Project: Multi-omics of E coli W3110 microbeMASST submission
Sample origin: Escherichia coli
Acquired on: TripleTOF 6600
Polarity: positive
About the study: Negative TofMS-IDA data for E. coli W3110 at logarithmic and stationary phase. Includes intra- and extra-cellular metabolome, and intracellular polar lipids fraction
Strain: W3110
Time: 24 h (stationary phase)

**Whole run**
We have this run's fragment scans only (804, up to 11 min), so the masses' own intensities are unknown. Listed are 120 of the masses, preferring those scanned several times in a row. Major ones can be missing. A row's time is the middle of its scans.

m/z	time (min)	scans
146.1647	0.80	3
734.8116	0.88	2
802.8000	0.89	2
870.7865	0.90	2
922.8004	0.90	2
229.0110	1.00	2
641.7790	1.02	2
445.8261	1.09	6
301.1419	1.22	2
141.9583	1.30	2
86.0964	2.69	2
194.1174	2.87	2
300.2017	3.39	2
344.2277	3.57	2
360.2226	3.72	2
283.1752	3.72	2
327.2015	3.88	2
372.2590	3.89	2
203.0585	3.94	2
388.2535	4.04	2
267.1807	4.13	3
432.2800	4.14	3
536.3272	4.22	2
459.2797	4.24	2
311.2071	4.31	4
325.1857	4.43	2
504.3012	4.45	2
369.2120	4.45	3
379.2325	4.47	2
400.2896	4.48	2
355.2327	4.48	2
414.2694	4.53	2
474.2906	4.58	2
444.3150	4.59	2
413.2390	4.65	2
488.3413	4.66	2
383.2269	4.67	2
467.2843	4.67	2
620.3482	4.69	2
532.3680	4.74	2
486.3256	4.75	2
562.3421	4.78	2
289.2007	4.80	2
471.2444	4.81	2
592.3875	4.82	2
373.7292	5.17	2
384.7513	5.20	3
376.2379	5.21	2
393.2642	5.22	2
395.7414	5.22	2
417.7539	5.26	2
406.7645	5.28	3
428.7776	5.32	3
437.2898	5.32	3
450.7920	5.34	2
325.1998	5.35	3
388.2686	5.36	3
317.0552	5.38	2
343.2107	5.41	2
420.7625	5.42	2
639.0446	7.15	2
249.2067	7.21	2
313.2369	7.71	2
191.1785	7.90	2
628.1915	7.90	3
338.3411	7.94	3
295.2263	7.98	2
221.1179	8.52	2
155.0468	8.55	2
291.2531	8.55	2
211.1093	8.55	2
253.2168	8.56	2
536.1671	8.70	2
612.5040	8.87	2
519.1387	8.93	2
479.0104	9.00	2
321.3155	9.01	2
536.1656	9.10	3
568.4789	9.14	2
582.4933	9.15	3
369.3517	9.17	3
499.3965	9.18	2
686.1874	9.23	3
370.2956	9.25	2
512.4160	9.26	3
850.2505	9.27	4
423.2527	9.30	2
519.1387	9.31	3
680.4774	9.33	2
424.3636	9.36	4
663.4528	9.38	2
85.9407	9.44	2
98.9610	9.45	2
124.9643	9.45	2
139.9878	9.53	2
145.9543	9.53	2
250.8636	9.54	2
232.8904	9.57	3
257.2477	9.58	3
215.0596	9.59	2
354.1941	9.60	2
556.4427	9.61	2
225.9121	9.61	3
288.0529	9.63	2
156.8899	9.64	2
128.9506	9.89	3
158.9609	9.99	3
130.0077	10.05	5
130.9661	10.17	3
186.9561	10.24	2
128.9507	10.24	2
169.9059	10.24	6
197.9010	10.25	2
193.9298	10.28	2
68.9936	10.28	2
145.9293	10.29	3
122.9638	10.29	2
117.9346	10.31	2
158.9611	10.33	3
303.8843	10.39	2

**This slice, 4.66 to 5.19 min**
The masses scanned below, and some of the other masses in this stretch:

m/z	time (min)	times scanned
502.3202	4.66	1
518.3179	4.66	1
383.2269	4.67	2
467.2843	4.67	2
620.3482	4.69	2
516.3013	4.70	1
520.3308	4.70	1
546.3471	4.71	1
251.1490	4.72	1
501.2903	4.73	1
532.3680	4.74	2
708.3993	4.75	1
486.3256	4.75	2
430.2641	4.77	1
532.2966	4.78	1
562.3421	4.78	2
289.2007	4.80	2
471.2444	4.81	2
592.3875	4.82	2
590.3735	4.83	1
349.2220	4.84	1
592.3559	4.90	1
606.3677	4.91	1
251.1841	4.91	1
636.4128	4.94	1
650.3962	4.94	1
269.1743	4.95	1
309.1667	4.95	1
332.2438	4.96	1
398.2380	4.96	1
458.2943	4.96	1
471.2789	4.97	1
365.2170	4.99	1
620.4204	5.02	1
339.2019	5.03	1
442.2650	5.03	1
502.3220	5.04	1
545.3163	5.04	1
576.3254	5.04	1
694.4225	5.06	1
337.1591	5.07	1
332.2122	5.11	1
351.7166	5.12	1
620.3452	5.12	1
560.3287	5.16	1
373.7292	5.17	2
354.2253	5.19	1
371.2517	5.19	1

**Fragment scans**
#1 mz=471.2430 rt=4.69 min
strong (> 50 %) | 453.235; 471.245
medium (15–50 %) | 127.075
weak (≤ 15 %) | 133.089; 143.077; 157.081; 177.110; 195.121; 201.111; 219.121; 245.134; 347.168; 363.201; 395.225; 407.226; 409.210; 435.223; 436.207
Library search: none. No formula scored well. Losses from the precursor: H2O to 453.235, 2 H2O to 435.223.

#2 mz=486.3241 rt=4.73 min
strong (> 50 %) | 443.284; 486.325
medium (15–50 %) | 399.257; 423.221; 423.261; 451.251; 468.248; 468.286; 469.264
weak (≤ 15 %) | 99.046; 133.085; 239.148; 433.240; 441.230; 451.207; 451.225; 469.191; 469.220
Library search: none. No formula scored well.

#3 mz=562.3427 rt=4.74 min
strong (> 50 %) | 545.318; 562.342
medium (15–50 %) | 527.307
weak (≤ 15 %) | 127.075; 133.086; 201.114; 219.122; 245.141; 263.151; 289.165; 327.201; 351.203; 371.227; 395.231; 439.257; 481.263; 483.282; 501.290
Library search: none. Formula candidates: C28H49N3NaO7+ 0.09. Losses from the precursor: NH3 to 545.318, H2O + NH3 to 527.307.

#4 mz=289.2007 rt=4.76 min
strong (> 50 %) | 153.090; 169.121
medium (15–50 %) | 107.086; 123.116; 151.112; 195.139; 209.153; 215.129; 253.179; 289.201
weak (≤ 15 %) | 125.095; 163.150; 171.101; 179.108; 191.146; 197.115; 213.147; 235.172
Peaks explained: 215.129 C11H19O4+, 123.116 C9H15+. Likely formula C15H28O5 ([M+H]+, ion C15H29O5+).

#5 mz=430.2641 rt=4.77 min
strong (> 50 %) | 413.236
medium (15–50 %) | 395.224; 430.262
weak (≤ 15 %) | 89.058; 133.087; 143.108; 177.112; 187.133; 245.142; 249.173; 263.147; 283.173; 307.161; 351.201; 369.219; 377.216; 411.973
Ion formula probably C18H40NO10+. This spectrum alone may not be enough to confirm it.

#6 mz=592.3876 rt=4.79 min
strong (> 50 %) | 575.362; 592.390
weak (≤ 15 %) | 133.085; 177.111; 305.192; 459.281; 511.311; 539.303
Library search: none. Formula candidates: C33H55ClN3O4+ 0.10. Losses from the precursor: NH3 to 575.362.

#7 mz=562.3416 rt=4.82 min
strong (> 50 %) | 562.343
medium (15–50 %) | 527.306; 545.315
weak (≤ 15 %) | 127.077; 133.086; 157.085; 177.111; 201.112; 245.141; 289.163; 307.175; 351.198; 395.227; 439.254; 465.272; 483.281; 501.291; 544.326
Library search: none. No formula scored well. Losses from the precursor: NH3 to 545.315, H2O + NH3 to 527.306.

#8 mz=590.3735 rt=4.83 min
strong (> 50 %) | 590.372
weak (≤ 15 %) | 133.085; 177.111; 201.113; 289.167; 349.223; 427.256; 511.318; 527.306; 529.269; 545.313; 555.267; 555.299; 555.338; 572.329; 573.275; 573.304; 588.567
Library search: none. No formula scored well. Losses from the precursor: H2O + NH3 to 555.338, C2H7N to 545.313.

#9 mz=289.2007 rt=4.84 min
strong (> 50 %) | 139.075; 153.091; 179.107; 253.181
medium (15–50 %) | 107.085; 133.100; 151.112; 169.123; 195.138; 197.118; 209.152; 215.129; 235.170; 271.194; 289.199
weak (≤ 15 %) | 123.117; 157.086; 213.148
Fragment formulas: 253.181 C15H25O3+, 153.091 C9H13O2+, 139.075 C8H11O2+. Ion formula C15H29O5+; adduct and structure open.

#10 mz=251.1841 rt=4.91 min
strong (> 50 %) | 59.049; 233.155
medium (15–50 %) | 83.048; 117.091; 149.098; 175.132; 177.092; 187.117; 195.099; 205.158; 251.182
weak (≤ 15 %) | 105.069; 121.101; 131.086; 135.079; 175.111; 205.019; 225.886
Fragment formulas: 117.091 C6H13O2+, 83.048 C5H7O+, 59.049 C3H7O+. Ion formula probably C12H27O5+.

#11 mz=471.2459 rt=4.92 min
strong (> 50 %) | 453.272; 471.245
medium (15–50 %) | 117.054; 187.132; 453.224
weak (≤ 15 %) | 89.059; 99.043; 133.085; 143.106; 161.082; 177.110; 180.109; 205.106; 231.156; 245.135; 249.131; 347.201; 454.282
Peaks explained: 187.132 C10H19O3+, 143.106 C8H15O2+, 117.054 C5H9O3+, 99.043 C5H7O2+. Ion formula probably C20H39O12+.

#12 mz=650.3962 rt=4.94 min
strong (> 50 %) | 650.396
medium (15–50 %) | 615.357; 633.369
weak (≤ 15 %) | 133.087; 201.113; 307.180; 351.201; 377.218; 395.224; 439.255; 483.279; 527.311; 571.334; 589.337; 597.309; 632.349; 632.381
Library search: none. Formula candidates: C32H57N3NaO9+ 0.09. Losses from the precursor: NH3 to 633.369, H2O + NH3 to 615.357.

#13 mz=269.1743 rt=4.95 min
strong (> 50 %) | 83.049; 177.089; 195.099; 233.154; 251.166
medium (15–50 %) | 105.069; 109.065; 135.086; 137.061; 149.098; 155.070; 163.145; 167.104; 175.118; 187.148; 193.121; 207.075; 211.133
Ion formula C15H25O4+; adduct and structure open. This scan alone may not settle the call.

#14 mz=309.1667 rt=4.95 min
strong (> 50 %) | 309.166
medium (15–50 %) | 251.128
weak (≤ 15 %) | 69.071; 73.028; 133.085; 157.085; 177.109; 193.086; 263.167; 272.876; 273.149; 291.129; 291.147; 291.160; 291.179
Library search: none. No formula scored well. By mass alone: 73.028 C3H5O2+.

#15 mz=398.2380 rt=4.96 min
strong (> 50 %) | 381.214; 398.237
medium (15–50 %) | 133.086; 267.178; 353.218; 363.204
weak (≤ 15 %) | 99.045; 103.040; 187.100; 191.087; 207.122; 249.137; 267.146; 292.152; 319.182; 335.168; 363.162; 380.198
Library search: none. No formula scored well. Losses from the precursor: CH3NO to 353.218. By mass alone: 133.086 C6H13O3+, 99.045 C5H7O2+.

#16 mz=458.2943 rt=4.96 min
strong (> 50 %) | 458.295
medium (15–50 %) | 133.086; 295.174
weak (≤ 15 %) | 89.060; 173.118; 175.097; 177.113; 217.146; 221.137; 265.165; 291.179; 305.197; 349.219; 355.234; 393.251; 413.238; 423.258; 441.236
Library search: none. No formula scored well. Losses from the precursor: H2O + NH3 to 423.258, C2H7N to 413.238. By mass alone: 89.060 C4H9O2+.

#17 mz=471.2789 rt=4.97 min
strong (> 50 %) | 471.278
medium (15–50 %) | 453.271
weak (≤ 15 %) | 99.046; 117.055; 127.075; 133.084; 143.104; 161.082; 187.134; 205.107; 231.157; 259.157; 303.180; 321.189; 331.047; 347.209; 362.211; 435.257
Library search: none. Formula candidates: C22H39N4O7+ 0.10. Losses from the precursor: 2 H2O to 435.257. By mass alone: 117.055 C5H9O3+.

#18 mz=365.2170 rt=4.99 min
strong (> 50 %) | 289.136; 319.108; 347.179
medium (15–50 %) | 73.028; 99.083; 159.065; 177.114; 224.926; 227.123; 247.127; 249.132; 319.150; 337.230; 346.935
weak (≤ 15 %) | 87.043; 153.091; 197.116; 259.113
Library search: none. No formula scored well. By mass alone: 87.043 C4H7O2+, 73.028 C3H5O2+.

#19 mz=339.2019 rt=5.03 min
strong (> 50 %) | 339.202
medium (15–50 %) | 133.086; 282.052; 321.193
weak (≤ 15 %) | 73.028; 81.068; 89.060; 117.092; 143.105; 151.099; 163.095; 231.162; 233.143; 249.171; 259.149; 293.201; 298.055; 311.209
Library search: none. No formula scored well. By mass alone: 117.092 C6H13O2+, 89.060 C4H9O2+, 73.028 C3H5O2+.

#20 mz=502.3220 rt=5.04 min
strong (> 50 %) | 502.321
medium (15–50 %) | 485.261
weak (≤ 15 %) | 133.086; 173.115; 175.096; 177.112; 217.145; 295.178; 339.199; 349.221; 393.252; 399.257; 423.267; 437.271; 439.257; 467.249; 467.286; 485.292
Ion formula probably C22H48NO11+. This spectrum alone may not be enough to confirm it.

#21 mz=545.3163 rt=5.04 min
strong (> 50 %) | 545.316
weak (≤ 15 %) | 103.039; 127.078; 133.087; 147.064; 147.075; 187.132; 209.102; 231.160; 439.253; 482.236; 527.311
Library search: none. No formula scored well. By mass alone: 147.075 C5H11N2O3+, 133.087 C6H13O3+, 103.039 C4H7O3+.

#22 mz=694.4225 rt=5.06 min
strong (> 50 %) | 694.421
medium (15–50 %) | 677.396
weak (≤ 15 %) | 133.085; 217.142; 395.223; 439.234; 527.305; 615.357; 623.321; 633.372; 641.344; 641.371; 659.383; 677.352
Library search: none. Formula candidates: C43H56N3O5+ 0.12. Losses from the precursor: NH3 to 677.396, H2O + NH3 to 659.383.

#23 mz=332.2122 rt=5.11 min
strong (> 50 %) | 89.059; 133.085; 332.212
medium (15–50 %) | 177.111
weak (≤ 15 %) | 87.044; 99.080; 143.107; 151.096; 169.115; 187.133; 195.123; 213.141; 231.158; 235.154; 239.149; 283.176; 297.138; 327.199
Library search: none. No formula scored well. By mass alone: 89.059 C4H9O2+, 87.044 C4H7O2+.

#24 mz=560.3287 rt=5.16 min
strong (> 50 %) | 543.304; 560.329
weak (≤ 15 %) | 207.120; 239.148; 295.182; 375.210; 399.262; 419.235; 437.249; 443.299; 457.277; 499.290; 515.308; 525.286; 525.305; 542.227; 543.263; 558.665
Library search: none. Formula candidates: C28H47N3NaO7+ 0.25. Losses from the precursor: NH3 to 543.304.

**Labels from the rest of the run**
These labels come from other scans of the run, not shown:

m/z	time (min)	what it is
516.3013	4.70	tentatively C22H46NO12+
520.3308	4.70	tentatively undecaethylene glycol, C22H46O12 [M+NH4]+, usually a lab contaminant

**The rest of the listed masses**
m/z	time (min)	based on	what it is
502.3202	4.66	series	probably an ethoxylated polymer, one of a series with steps of C2H4O
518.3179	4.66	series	probably an ethoxylated polymer, one of a series with steps of C2H4O
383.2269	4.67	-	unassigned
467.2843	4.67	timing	probably [M+H-2H2O]+ of the molecule that gives 520.3308 (tentatively undecaethylene glycol), usually a lab contaminant
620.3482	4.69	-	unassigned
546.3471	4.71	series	probably an ethoxylated polymer, one of a series with steps of C2H4O
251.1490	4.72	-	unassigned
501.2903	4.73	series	probably an ethoxylated polymer, one of a series with steps of C2H4O
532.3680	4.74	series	probably an ethoxylated polymer, one of a series with steps of C2H4O
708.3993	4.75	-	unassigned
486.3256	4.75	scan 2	unassigned
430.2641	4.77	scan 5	tentatively C18H40NO10+, in a PEG-type series, so probably a contaminant
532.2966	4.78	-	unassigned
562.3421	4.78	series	probably an ethoxylated polymer, one of a series with steps of C2H4O
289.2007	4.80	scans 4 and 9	probably C15H28O5 [M+H]+
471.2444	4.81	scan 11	tentatively C20H39O12+
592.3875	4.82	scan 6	unassigned
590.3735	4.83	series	probably an ethoxylated polymer, one of a series with steps of C2H4O
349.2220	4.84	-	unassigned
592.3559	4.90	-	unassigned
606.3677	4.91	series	probably an ethoxylated polymer, one of a series with steps of C2H4O
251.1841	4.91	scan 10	tentatively C12H27O5+
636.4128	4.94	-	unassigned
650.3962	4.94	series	probably an ethoxylated polymer, one of a series with steps of C2H4O
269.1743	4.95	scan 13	probably C15H25O4+
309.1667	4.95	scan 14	unassigned
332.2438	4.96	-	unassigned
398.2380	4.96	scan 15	unassigned
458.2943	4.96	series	probably an ethoxylated polymer, one of a series with steps of C2H4O
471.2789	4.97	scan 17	unassigned
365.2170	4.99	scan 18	unassigned
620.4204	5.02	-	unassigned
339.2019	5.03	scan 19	unassigned
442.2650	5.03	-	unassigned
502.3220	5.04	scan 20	tentatively C22H48NO11+, in a PEG-type series, so probably a contaminant
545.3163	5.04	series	probably an ethoxylated polymer, one of a series with steps of C2H4O
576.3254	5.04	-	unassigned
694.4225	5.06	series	probably an ethoxylated polymer, one of a series with steps of C2H4O
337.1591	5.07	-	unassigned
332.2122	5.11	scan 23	unassigned
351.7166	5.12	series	probably an ethoxylated polymer, one of a series with steps of C2H4O
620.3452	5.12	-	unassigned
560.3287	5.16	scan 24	unassigned
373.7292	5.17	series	probably an ethoxylated polymer, one of a series with steps of C2H4O
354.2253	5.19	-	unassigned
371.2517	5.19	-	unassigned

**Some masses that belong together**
- At 4.70 min, 2 masses probably come from one molecule, tentatively undecaethylene glycol (C22H46O12), usually a lab contaminant: 520.3308 [M+NH4]+ and 467.2843 [M+H-2H2O]+.